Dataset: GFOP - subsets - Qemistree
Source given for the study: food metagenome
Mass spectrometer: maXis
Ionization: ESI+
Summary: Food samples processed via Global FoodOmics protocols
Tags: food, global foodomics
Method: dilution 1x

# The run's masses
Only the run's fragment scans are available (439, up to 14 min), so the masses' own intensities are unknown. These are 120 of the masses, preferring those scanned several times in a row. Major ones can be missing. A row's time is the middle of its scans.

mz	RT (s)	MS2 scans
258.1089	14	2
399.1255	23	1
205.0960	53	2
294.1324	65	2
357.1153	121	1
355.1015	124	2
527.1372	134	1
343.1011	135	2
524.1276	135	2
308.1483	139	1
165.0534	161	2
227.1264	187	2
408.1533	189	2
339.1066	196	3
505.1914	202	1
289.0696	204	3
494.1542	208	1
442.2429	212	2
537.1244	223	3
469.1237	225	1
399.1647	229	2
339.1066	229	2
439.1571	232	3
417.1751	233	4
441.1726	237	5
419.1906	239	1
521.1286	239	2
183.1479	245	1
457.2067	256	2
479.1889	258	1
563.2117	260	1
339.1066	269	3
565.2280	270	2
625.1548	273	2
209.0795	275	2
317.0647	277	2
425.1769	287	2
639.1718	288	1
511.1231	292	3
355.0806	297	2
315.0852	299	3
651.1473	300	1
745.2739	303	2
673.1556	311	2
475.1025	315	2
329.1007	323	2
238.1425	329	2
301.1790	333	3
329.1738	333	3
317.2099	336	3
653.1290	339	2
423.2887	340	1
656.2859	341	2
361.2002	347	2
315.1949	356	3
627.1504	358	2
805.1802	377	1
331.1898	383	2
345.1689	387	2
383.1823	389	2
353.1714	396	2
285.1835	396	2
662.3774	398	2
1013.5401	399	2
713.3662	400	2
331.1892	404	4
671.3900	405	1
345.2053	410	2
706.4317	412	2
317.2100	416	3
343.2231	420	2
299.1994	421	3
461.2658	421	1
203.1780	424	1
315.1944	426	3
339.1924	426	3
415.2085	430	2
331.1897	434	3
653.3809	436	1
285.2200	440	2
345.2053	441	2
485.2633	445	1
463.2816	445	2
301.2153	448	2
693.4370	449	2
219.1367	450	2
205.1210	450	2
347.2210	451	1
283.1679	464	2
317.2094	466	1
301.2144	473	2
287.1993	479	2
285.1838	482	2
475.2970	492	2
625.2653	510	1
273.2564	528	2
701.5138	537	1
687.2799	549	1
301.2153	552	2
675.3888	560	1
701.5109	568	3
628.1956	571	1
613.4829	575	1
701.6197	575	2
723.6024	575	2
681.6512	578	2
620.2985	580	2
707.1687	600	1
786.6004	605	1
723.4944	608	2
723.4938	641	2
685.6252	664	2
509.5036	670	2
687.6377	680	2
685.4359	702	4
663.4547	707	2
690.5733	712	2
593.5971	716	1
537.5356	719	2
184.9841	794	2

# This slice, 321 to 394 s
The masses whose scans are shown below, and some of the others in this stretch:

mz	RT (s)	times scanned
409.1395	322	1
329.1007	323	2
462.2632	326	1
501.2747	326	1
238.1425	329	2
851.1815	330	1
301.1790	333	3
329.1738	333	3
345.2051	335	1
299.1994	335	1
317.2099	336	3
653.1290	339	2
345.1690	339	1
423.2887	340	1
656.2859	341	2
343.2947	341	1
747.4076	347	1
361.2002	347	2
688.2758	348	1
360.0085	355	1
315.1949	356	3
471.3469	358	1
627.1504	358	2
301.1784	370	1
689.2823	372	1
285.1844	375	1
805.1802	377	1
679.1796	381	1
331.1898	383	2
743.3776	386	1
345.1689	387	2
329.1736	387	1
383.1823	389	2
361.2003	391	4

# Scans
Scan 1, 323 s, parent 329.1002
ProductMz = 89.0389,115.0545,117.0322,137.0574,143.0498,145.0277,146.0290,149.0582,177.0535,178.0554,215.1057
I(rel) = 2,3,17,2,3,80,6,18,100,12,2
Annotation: Ion C18H17O6+, likely [M+H]+ of C18H16O6; structure open.
Peak assignments: 117.0322 C8H5O+ | 145.0277 C9H5O2+ | 149.0582 C9H9O2+ | 177.0535 C10H9O3+

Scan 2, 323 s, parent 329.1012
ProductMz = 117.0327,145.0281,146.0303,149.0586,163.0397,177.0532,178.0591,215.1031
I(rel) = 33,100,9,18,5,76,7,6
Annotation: Ion C18H17O6+, likely [M+H]+ of C18H16O6; structure open.
Peak assignments: 117.0327 C8H5O+ | 145.0281 C9H5O2+ | 149.0586 C9H9O2+ | 177.0532 C10H9O3+

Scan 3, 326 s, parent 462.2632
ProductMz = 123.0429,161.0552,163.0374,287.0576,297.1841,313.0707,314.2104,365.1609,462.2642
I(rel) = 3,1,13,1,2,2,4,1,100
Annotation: Ranked ion formulas (unconfirmed): C29H36NO4+, score 0.41.

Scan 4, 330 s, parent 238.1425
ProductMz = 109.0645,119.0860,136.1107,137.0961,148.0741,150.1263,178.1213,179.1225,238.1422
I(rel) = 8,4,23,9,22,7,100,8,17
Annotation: Ion C13H20NO3+, likely [M+H]+ of C13H19NO3; structure open.
Peak assignments: 109.0645 C7H9O+ | 119.0860 C9H11+ | 136.1107 C9H14N+ | 137.0961 C9H13O+ | 148.0741 C9H10NO+ loss of C4H10O2 | 150.1263 C10H16N+ loss of C3H4O3 | 178.1213 C11H16NO+ loss of C2H4O2 | 238.1422 precursor

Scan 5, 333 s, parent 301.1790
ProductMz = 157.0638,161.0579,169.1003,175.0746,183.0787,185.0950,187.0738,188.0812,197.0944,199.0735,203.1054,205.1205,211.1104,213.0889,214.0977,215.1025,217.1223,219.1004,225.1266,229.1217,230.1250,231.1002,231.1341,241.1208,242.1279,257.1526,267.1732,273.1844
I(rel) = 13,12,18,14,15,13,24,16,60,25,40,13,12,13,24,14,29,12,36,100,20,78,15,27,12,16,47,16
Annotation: The ion is C19H25O3+.
Peak assignments: 157.0638 C11H9O+ | 161.0579 C10H9O2+ | 169.1003 C13H13+ | 175.0746 C11H11O2+ | 183.0787 C13H11O+ | 185.0950 C13H13O+ | 187.0738 C12H11O2+ | 197.0944 C14H13O+ | 199.0735 C13H11O2+ | 203.1054 C13H15O2+ loss of C6H10O | 205.1205 C13H17O2+ loss of C6H8O | 211.1104 C15H15O+ loss of C4H10O2 | 213.0889 C14H13O2+ loss of C5H12O | 217.1223 C14H17O2+ loss of C5H8O | 219.1004 C13H15O3+ loss of C6H10 | 225.1266 C16H17O+ loss of C3H8O2 | 229.1217 C15H17O2+ loss of C4H8O | 231.1002 C14H15O3+ loss of C5H10 | 241.1208 C16H17O2+ loss of C3H8O | 257.1526 C17H21O2+ loss of C2H4O | 273.1844 C18H25O2+ loss of CO
Structure candidates for C19H24O3 [M+H]+, most likely first: 0.31 Sageone, CC(C)c1cc2c(c(O)c1O)C1=C(CC2)C(C)(C)CCC1=O | 0.05 CC1CCCC2(C)C1=C(O)C(=O)c1cc(C(C)C)c(O)cc12 | 0.04 Miltipolone, Cc1cc2c(cc(=O)c1O)C13CCCC(C)(C)C1CC2OC3 | 0.03 Cc1cc2c(cc(O)c1=O)C1(C=O)CCCC(C)(C)C1CC2 | 0.57 not listed

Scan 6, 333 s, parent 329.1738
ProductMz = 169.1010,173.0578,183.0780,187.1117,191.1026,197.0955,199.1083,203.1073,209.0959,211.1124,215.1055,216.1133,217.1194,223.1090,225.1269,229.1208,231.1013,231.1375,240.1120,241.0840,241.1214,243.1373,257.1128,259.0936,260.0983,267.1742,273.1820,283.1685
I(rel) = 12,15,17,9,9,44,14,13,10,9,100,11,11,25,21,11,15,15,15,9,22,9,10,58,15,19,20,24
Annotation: The ion is C20H25O4+.
Peak assignments: 169.1010 C13H13+ | 173.0578 C11H9O2+ | 183.0780 C13H11O+ | 187.1117 C13H15O+ | 197.0955 C14H13O+ | 209.0959 C15H13O+ | 215.1055 C14H15O2+ | 217.1194 C14H17O2+ | 223.1090 C16H15O+ | 225.1269 C16H17O+ | 229.1208 C15H17O2+ | 231.1013 C14H15O3+ loss of C6H10O | 231.1375 C15H19O2+ loss of C5H6O2 | 241.0840 C15H13O3+ loss of C5H12O | 241.1214 C16H17O2+ loss of C4H8O2 | 243.1373 C16H19O2+ loss of C4H6O2 | 259.0936 C15H15O4+ loss of C5H10 | 267.1742 C19H23O+ loss of CH2O3 | 273.1820 C18H25O2+ loss of C2O2 | 283.1685 C19H23O2+ loss of CH2O2

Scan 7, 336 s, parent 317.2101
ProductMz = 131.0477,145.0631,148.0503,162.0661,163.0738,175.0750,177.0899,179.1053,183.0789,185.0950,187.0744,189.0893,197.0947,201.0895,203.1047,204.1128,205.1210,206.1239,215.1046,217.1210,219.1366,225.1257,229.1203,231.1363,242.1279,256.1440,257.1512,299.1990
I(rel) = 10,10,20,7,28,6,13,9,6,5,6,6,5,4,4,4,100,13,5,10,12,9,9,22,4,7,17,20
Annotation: The ion is C20H29O3+.
Peak assignments: 131.0477 C9H7O+ | 145.0631 C10H9O+ | 163.0738 C10H11O2+ | 175.0750 C11H11O2+ | 177.0899 C11H13O2+ | 179.1053 C11H15O2+ | 185.0950 C13H13O+ | 187.0744 C12H11O2+ | 189.0893 C12H13O2+ | 201.0895 C13H13O2+ | 205.1210 C13H17O2+ | 215.1046 C14H15O2+ | 217.1210 C14H17O2+ | 219.1366 C14H19O2+ loss of C6H10O | 229.1203 C15H17O2+ loss of C5H12O | 231.1363 C15H19O2+ loss of C5H10O | 257.1512 C17H21O2+ loss of C3H8O | 299.1990 C20H27O2+ loss of H2O

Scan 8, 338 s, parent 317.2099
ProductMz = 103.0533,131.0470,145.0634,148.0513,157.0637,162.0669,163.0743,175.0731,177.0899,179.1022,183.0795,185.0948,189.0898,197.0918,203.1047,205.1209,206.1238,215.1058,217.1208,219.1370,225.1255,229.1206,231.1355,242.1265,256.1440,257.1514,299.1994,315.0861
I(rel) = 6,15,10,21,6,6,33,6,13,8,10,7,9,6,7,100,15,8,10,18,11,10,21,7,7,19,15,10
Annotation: Ion C20H29O3+, likely [M+H]+ of C20H28O3; structure open.
Peak assignments: 103.0533 C8H7+ | 131.0470 C9H7O+ | 145.0634 C10H9O+ | 157.0637 C11H9O+ | 163.0743 C10H11O2+ | 175.0731 C11H11O2+ | 177.0899 C11H13O2+ | 185.0948 C13H13O+ | 189.0898 C12H13O2+ | 203.1047 C13H15O2+ | 205.1209 C13H17O2+ | 215.1058 C14H15O2+ | 217.1208 C14H17O2+ | 219.1370 C14H19O2+ loss of C6H10O | 229.1206 C15H17O2+ loss of C5H12O | 231.1355 C15H19O2+ loss of C5H10O | 257.1514 C17H21O2+ loss of C3H8O | 299.1994 C20H27O2+ loss of H2O

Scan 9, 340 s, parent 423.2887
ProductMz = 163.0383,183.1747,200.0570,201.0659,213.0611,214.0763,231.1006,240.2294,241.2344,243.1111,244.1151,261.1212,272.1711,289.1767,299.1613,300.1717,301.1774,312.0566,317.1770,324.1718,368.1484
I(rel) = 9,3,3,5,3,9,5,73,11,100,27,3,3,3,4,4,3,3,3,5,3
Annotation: Ion formula probably C20H43N2O5S+. This ion alone may not settle the call.

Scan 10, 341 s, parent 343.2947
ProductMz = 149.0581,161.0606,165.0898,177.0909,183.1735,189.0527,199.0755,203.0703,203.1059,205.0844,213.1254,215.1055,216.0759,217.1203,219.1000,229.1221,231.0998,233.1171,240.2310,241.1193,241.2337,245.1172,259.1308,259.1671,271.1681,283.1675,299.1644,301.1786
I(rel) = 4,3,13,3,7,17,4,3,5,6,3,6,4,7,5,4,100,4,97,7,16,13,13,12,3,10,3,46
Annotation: Ion formula probably C19H39N2O3+. Much of the strong signal is not assigned to this ion.

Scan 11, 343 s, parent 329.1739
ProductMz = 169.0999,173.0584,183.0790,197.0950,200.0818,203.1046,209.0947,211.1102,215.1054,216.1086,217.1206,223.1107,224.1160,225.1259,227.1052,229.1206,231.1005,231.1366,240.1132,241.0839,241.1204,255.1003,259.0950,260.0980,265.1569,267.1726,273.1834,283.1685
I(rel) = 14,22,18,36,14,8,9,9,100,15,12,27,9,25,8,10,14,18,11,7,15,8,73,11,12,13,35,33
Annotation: The ion is C20H25O4+.
Peak assignments: 169.0999 C13H13+ | 173.0584 C11H9O2+ | 183.0790 C13H11O+ | 197.0950 C14H13O+ | 203.1046 C13H15O2+ | 209.0947 C15H13O+ | 211.1102 C15H15O+ | 215.1054 C14H15O2+ | 217.1206 C14H17O2+ | 223.1107 C16H15O+ | 225.1259 C16H17O+ | 227.1052 C15H15O2+ | 229.1206 C15H17O2+ | 231.1005 C14H15O3+ loss of C6H10O | 231.1366 C15H19O2+ loss of C5H6O2 | 241.0839 C15H13O3+ loss of C5H12O | 241.1204 C16H17O2+ loss of C4H8O2 | 255.1003 C16H15O3+ loss of C4H10O | 259.0950 C15H15O4+ loss of C5H10 | 265.1569 C19H21O+ loss of CH2O2 + H2O | 267.1726 C19H23O+ loss of CH2O3 | 273.1834 C18H25O2+ loss of C2O2 | 283.1685 C19H23O2+ loss of CH2O2

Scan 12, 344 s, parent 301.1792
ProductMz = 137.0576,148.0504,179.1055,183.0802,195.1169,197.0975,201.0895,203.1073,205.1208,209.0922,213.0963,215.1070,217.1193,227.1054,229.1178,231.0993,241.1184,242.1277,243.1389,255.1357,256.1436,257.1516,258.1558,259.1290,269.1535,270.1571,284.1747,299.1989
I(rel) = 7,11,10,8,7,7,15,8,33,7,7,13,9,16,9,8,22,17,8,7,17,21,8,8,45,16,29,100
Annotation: Ion formula probably C19H25O3+.
Peak assignments: 137.0576 C8H9O2+ | 179.1055 C11H15O2+ | 183.0802 C13H11O+ | 195.1169 C15H15+ | 201.0895 C13H13O2+ | 205.1208 C13H17O2+ loss of C6H8O | 215.1070 C14H15O2+ loss of C5H10O | 217.1193 C14H17O2+ loss of C5H8O | 227.1054 C15H15O2+ loss of C4H10O | 231.0993 C14H15O3+ loss of C5H10 | 241.1184 C16H17O2+ loss of C3H8O | 255.1357 C17H19O2+ loss of C2H6O | 257.1516 C17H21O2+ loss of C2H4O | 259.1290 C16H19O3+ loss of C3H6 | 269.1535 C18H21O2+ loss of CH4O
Structure candidates for C19H24O3 [M+H]+, most likely first: 0.27 2-methoxyestrone, COc1cc2c(cc1O)CCC1C2CCC2(C)C(=O)CCC12 | 0.12 Sageone, CC(C)c1cc2c(c(O)c1O)C1=C(CC2)C(C)(C)CCC1=O | 0.61 not listed

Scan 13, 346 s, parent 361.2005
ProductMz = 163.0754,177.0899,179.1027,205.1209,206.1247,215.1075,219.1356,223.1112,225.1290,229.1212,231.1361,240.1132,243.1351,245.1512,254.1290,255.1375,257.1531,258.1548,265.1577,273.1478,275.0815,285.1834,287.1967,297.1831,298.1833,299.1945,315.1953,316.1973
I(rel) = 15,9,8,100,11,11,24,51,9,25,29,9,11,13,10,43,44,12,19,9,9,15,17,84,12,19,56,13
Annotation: Ion C21H29O5+, likely [M+H]+ of C21H28O5; structure open.
Peak assignments: 163.0754 C10H11O2+ | 177.0899 C11H13O2+ | 205.1209 C13H17O2+ | 219.1356 C14H19O2+ | 229.1212 C15H17O2+ | 231.1361 C15H19O2+ | 243.1351 C16H19O2+ | 245.1512 C16H21O2+ | 255.1375 C17H19O2+ | 257.1531 C17H21O2+ | 265.1577 C19H21O+ | 273.1478 C17H21O3+ loss of C4H8O2 | 285.1834 C19H25O2+ loss of C2H4O3 | 287.1967 C19H27O2+ loss of C2H2O3 | 297.1831 C20H25O2+ loss of CH2O2 + H2O | 315.1953 C20H27O3+ loss of CH2O2

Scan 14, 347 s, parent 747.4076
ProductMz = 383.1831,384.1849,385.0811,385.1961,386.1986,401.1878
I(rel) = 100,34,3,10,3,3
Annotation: Ranked ion formulas (unconfirmed): C44H59O10+, score 0.14.

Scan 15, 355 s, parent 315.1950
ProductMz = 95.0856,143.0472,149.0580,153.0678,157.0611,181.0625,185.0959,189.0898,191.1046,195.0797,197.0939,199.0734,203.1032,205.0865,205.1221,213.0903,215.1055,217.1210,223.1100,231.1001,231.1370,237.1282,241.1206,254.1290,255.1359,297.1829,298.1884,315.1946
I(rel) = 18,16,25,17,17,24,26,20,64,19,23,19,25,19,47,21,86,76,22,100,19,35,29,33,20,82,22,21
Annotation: The ion is C20H27O3+.
Peak assignments: 95.0856 C7H11+ | 143.0472 C10H7O+ | 149.0580 C9H9O2+ | 153.0678 C12H9+ | 185.0959 C13H13O+ | 189.0898 C12H13O2+ | 191.1046 C12H15O2+ | 197.0939 C14H13O+ | 199.0734 C13H11O2+ | 205.1221 C13H17O2+ | 213.0903 C14H13O2+ | 215.1055 C14H15O2+ | 217.1210 C14H17O2+ loss of C6H10O | 231.1001 C14H15O3+ loss of C6H12 | 231.1370 C15H19O2+ loss of C5H8O | 241.1206 C16H17O2+ loss of C4H10O | 255.1359 C17H19O2+ loss of C3H8O | 297.1829 C20H25O2+ loss of H2O | 315.1946 precursor

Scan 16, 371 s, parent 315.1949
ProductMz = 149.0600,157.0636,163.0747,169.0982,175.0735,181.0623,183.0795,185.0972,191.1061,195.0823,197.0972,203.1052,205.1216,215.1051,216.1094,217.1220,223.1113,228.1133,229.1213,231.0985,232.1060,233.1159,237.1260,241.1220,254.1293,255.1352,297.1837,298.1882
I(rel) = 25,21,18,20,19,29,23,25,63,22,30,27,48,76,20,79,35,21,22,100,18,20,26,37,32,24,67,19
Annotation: The ion is C20H27O3+.
Peak assignments: 149.0600 C9H9O2+ | 157.0636 C11H9O+ | 163.0747 C10H11O2+ | 175.0735 C11H11O2+ | 183.0795 C13H11O+ | 191.1061 C12H15O2+ | 203.1052 C13H15O2+ | 205.1216 C13H17O2+ | 215.1051 C14H15O2+ | 217.1220 C14H17O2+ loss of C6H10O | 229.1213 C15H17O2+ loss of C5H10O | 231.0985 C14H15O3+ loss of C6H12 | 233.1159 C14H17O3+ loss of C6H10 | 237.1260 C17H17O+ | 241.1220 C16H17O2+ loss of C4H10O | 255.1352 C17H19O2+ loss of C3H8O | 297.1837 C20H25O2+ loss of H2O

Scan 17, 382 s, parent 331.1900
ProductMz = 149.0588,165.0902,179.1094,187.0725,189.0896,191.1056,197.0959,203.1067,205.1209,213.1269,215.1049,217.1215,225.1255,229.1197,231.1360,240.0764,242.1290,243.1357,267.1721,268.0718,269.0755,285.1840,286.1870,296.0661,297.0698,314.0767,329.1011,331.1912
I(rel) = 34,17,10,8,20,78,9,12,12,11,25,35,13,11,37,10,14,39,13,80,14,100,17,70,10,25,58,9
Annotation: [M+H]+ of C20H26O4; a weak lead is Carnosol, CC(C)c1cc2c(c(O)c1O)C13CCCC(C)(C)C1CC2OC3=O or something close to it.
Peak assignments: 149.0588 C9H9O2+ | 165.0902 C10H13O2+ | 187.0725 C12H11O2+ | 189.0896 C12H13O2+ | 191.1056 C12H15O2+ | 197.0959 C14H13O+ | 203.1067 C13H15O2+ | 205.1209 C13H17O2+ | 213.1269 C15H17O+ | 215.1049 C14H15O2+ | 217.1215 C14H17O2+ | 225.1255 C16H17O+ | 229.1197 C15H17O2+ | 231.1360 C15H19O2+ | 243.1357 C16H19O2+ loss of C4H8O2 | 267.1721 C19H23O+ loss of CH2O2 + H2O | 285.1840 C19H25O2+ loss of CH2O2 | 331.1912 precursor
Structure candidates for C20H26O4 [M+H]+, most likely first: 0.35 Carnosol, CC(C)c1cc2c(c(O)c1O)C13CCCC(C)(C)C1CC2OC3=O | 0.13 CC(C)c1cc(O)c2c(c1O)C1CC3C(C)(C)CCCC23C(=O)O1 | 0.11 CC(C)c1cc2c(c(O)c1O)C13CCCC(C)(COC1=O)C3CC2 | 0.04 CC(C)c1cc2c(c(O)c1O)C1(C(=O)O)CCCC3(C)CC31CC2 | 0.37 not listed

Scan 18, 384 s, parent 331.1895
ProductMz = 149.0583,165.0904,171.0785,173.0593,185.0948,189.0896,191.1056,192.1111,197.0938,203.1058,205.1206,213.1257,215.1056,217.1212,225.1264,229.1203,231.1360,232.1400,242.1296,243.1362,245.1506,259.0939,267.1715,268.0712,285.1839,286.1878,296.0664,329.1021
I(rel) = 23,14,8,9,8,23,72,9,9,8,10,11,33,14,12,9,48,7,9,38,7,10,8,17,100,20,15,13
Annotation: [M+H]+ of C20H26O4; a weak lead is Carnosol, CC(C)c1cc2c(c(O)c1O)C13CCCC(C)(C)C1CC2OC3=O or something close to it.
Peak assignments: 149.0583 C9H9O2+ | 165.0904 C10H13O2+ | 171.0785 C12H11O+ | 173.0593 C11H9O2+ | 185.0948 C13H13O+ | 189.0896 C12H13O2+ | 191.1056 C12H15O2+ | 197.0938 C14H13O+ | 203.1058 C13H15O2+ | 205.1206 C13H17O2+ | 213.1257 C15H17O+ | 215.1056 C14H15O2+ | 217.1212 C14H17O2+ | 225.1264 C16H17O+ | 229.1203 C15H17O2+ | 231.1360 C15H19O2+ | 243.1362 C16H19O2+ loss of C4H8O2 | 245.1506 C16H21O2+ loss of C4H6O2 | 259.0939 C15H15O4+ loss of C5H12 | 267.1715 C19H23O+ loss of CH2O2 + H2O | 285.1839 C19H25O2+ loss of CH2O2
Structure candidates for C20H26O4 [M+H]+, most likely first: 0.16 Carnosol, CC(C)c1cc2c(c(O)c1O)C13CCCC(C)(C)C1CC2OC3=O | 0.12 CC(C)c1cc2c(c(O)c1O)C13CCCC(C)(COC1=O)C3CC2 | 0.06 CC(C)c1cc2c(c(O)c1O)C1C3CCC(C)(C)C1CC2OC3=O | 0.06 CC(C)c1cc(O)c2c(c1O)C1CC3C(C)(C)CCCC23C(=O)O1 | 0.04 CC(C)c1c(O)cc2c(c1O)C1CC3C(C)(C)CCCC23C(=O)O1 | 0.56 not listed

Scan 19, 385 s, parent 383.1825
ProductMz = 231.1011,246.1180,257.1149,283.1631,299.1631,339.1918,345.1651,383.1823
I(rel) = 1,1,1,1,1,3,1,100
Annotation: Ion C21H28NaO5+, likely [M+Na]+ of C21H28O5; structure open. Likely class: Coumarins and derivatives. This scan alone may not settle the call.
Peak assignments: 231.1011 C14H15O3+ | 283.1631 C17H24NaO2+ | 299.1631 C19H23O3+ loss of C2H5NaO2 | 339.1918 C20H28NaO3+ loss of CO2 | 383.1823 precursor
Structure candidates for C21H28O5 [M+Na]+, most likely first: 0.36 7'-O-Ethylmarmi, CCOC(C)(C)C(O)CCC(C)=CCOc1ccc2ccc(=O)oc2c1 | 0.03 CCOC(CCC(C)=CCOc1ccc2ccc(=O)oc2c1)C(C)(C)O (in silico) | 0.61 not listed

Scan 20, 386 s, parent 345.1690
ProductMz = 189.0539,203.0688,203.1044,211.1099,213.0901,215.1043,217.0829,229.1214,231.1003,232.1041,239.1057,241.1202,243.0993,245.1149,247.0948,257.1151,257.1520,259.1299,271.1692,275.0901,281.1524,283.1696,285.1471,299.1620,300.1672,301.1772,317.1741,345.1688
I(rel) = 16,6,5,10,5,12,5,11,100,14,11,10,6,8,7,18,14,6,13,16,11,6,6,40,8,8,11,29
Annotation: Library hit: Galdosol; C20H24O5; [M+H]+; CC(C)c1cc2c(c(O)c1O)C13CCCC(C)(C)C1C(OC3=O)C2=O. (Lipids and lipid-like molecules > Prenol lipids).
Peak assignments: 189.0539 C11H9O3+ | 203.0688 C12H11O3+ | 203.1044 C13H15O2+ | 211.1099 C15H15O+ | 213.0901 C14H13O2+ | 215.1043 C14H15O2+ | 229.1214 C15H17O2+ | 231.1003 C14H15O3+ | 239.1057 C16H15O2+ | 241.1202 C16H17O2+ | 243.0993 C15H15O3+ | 245.1149 C15H17O3+ | 247.0948 C14H15O4+ loss of C6H10O | 257.1151 C16H17O3+ loss of C4H8O2 | 257.1520 C17H21O2+ loss of C3H4O3 | 259.1299 C16H19O3+ loss of C4H6O2 | 271.1692 C18H23O2+ loss of C2H2O3 | 275.0901 C15H15O5+ loss of C5H10 | 281.1524 C19H21O2+ loss of CH2O2 + H2O | 285.1471 C18H21O3+ loss of C2H4O2 | 299.1620 C19H23O3+ loss of CH2O2 | 301.1772 C19H25O3+ loss of CO2 | 317.1741 C19H25O4+ loss of CO | 345.1688 precursor

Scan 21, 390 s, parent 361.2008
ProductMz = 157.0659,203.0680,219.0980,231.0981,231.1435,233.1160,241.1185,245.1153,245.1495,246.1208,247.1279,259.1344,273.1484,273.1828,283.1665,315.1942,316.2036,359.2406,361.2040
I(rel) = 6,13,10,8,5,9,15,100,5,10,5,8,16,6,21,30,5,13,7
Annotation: Elutes with scan 19, and the two masses fit one molecule, C21H28O5, as [M+Na]+ there and [M+H]+ here. The ion is then C21H29O5+.
Peak assignments: 203.0680 C12H11O3+ | 219.0980 C13H15O3+ | 231.0981 C14H15O3+ | 233.1160 C14H17O3+ | 241.1185 C16H17O2+ | 245.1153 C15H17O3+ | 273.1484 C17H21O3+ loss of C4H8O2 | 273.1828 C18H25O2+ loss of C3H4O3 | 283.1665 C19H23O2+ loss of C2H6O3 | 315.1942 C20H27O3+ loss of CH2O2

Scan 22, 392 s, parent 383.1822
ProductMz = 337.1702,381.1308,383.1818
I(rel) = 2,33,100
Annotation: The ion is C21H28NaO5+. This scan alone may not settle the call.

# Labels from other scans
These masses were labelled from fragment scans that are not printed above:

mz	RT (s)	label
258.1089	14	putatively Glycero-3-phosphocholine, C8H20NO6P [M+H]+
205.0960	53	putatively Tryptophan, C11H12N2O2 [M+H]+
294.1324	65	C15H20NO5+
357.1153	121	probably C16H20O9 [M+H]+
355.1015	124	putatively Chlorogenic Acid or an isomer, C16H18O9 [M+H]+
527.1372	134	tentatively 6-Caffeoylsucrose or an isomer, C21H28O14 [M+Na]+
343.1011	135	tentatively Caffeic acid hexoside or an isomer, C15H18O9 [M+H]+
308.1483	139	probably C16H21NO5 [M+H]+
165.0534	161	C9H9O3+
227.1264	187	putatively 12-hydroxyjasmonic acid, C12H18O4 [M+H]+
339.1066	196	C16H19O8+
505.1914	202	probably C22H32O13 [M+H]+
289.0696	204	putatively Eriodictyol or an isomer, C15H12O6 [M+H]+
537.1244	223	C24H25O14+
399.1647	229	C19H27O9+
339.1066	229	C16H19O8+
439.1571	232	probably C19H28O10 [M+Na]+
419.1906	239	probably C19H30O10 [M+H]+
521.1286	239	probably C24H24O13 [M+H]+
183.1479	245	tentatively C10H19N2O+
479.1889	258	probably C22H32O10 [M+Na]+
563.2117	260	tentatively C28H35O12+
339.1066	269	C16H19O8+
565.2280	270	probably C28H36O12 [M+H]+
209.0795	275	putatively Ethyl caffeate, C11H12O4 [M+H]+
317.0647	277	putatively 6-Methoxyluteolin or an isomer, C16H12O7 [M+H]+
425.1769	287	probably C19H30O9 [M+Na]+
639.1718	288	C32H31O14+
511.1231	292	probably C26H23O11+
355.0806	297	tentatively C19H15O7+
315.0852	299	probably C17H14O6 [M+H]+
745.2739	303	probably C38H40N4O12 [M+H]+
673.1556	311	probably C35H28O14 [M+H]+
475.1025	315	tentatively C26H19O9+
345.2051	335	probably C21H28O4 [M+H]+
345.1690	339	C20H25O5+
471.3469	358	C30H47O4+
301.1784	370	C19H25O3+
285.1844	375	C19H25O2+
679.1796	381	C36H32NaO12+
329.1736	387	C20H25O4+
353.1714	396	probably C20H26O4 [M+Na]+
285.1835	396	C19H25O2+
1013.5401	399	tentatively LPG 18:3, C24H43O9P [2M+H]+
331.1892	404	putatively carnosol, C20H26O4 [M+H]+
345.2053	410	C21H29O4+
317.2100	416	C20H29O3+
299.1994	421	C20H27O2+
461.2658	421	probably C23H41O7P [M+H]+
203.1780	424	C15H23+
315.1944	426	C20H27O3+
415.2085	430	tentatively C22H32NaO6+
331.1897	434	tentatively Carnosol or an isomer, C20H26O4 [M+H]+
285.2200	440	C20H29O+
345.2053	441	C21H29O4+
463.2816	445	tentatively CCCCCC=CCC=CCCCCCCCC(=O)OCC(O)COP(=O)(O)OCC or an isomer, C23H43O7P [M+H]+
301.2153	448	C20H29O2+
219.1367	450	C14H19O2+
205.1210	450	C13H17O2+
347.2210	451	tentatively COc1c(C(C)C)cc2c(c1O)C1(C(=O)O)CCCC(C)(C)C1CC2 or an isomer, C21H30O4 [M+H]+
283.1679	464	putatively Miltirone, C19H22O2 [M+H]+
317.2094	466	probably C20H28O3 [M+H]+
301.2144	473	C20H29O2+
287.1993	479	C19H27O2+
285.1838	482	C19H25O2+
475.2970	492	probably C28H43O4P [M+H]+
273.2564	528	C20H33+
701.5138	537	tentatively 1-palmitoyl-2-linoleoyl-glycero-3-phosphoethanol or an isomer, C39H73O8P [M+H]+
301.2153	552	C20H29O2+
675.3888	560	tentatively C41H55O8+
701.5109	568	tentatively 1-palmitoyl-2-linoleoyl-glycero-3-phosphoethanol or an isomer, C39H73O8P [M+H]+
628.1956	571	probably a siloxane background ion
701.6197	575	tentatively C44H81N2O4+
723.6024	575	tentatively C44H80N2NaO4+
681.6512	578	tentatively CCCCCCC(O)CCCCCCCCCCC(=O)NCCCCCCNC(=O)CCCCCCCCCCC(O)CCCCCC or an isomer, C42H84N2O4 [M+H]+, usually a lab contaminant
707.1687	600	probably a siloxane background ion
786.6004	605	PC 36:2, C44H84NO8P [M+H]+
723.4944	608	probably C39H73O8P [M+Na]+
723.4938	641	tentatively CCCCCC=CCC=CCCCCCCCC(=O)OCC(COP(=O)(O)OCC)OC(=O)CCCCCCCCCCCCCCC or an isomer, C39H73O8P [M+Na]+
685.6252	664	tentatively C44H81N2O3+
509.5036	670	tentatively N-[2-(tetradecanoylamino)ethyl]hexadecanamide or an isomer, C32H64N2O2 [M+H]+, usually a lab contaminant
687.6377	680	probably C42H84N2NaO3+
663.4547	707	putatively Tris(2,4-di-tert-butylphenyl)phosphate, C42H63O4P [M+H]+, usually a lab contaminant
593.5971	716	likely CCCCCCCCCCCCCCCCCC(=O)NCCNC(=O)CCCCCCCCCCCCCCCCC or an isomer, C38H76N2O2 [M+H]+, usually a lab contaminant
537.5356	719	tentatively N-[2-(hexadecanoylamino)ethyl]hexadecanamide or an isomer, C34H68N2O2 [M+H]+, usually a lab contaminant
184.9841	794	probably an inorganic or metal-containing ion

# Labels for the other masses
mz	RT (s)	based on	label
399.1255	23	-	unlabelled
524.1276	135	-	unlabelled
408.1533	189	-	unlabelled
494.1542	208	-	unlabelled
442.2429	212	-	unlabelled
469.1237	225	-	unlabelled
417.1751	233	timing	probably [M+H]+ of the molecule that gives 439.1571 (C19H28O10)
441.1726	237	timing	probably [M+Na]+ of the molecule that gives 419.1906 (C19H30O10)
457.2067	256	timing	probably [M+H]+ of the molecule that gives 479.1889 (C22H32O10)
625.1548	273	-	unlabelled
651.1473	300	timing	probably [2M+Na]+ of the molecule that gives 315.0852 (C17H14O6)
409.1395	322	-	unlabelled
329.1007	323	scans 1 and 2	probably C18H16O6 [M+H]+
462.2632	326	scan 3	unlabelled
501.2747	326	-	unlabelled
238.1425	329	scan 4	probably C13H19NO3 [M+H]+
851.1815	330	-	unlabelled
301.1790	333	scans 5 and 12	C19H25O3+
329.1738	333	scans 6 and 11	C20H25O4+
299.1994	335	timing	probably [M+H-H2O]+ of the molecule that gives 317.2099 (C20H28O3)
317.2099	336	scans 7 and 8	probably C20H28O3 [M+H]+
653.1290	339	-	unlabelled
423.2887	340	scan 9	tentatively C20H43N2O5S+
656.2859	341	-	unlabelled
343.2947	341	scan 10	tentatively C19H39N2O3+ (the spectrum may be mixed)
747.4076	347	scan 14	unlabelled
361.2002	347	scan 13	probably C21H28O5 [M+H]+
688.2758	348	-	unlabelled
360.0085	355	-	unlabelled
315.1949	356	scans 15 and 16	C20H27O3+
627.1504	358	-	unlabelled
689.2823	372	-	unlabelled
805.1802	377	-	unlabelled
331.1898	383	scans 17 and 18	tentatively Carnosol or an isomer, C20H26O4 [M+H]+
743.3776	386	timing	probably [2M+Na]+ of the molecule that gives 361.2003 (C21H28O5)
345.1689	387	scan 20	putatively Galdosol, C20H24O5 [M+H]+
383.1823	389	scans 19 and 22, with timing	probably [M+Na]+ of the molecule that gives 361.2003 (C21H28O5)
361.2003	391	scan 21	probably C21H28O5 [M+H]+
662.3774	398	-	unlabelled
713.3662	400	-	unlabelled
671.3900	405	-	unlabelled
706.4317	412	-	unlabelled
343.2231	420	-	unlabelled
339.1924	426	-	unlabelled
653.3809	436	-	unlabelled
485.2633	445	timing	probably [M+Na]+ of the molecule that gives 463.2816 (tentatively CCCCCC=CCC=CCCCCCCCC(=O)OCC(O)COP(=O)(O)OCC or an isomer)
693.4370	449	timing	probably [2M+H]+ of the molecule that gives 347.2210 (C21H30O4)
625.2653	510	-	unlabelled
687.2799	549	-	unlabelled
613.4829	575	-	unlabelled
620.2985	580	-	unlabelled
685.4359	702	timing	probably [M+Na]+ of the molecule that gives 663.4547 (putatively Tris(2,4-di-tert-butylphenyl)phosphate), usually a lab contaminant
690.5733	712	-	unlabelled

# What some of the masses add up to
- At 232 s, 2 masses probably come from one molecule, C19H28O10: 439.1571 [M+Na]+ and 417.1751 [M+H]+.
- At 239 s, 2 masses probably come from one molecule, C19H30O10: 419.1906 [M+H]+ and 441.1726 [M+Na]+.
- At 258 s, 2 masses probably come from one molecule, C22H32O10: 479.1889 [M+Na]+ and 457.2067 [M+H]+.
- At 299 s, 2 masses probably come from one molecule, C17H14O6: 315.0852 [M+H]+ and 651.1473 [2M+Na]+.
- At 336 s, 2 masses probably come from one molecule, C20H28O3: 317.2099 [M+H]+ and 299.1994 [M+H-H2O]+.
- At 391 s, 3 masses probably come from one molecule, C21H28O5: 361.2003 [M+H]+, 383.1823 [M+Na]+ and 743.3776 [2M+Na]+.
- At 445 s, 2 masses probably come from one molecule, tentatively CCCCCC=CCC=CCCCCCCCC(=O)OCC(O)COP(=O)(O)OCC or an isomer (C23H43O7P): 463.2816 [M+H]+ and 485.2633 [M+Na]+.
- At 451 s, 2 masses probably come from one molecule, tentatively COc1c(C(C)C)cc2c(c1O)C1(C(=O)O)CCCC(C)(C)C1CC2 or an isomer (C21H30O4): 347.2210 [M+H]+ and 693.4370 [2M+H]+.
- At 707 s, 2 masses probably come from one molecule, putatively Tris(2,4-di-tert-butylphenyl)phosphate (C42H63O4P), usually a lab contaminant: 663.4547 [M+H]+ and 685.4359 [M+Na]+.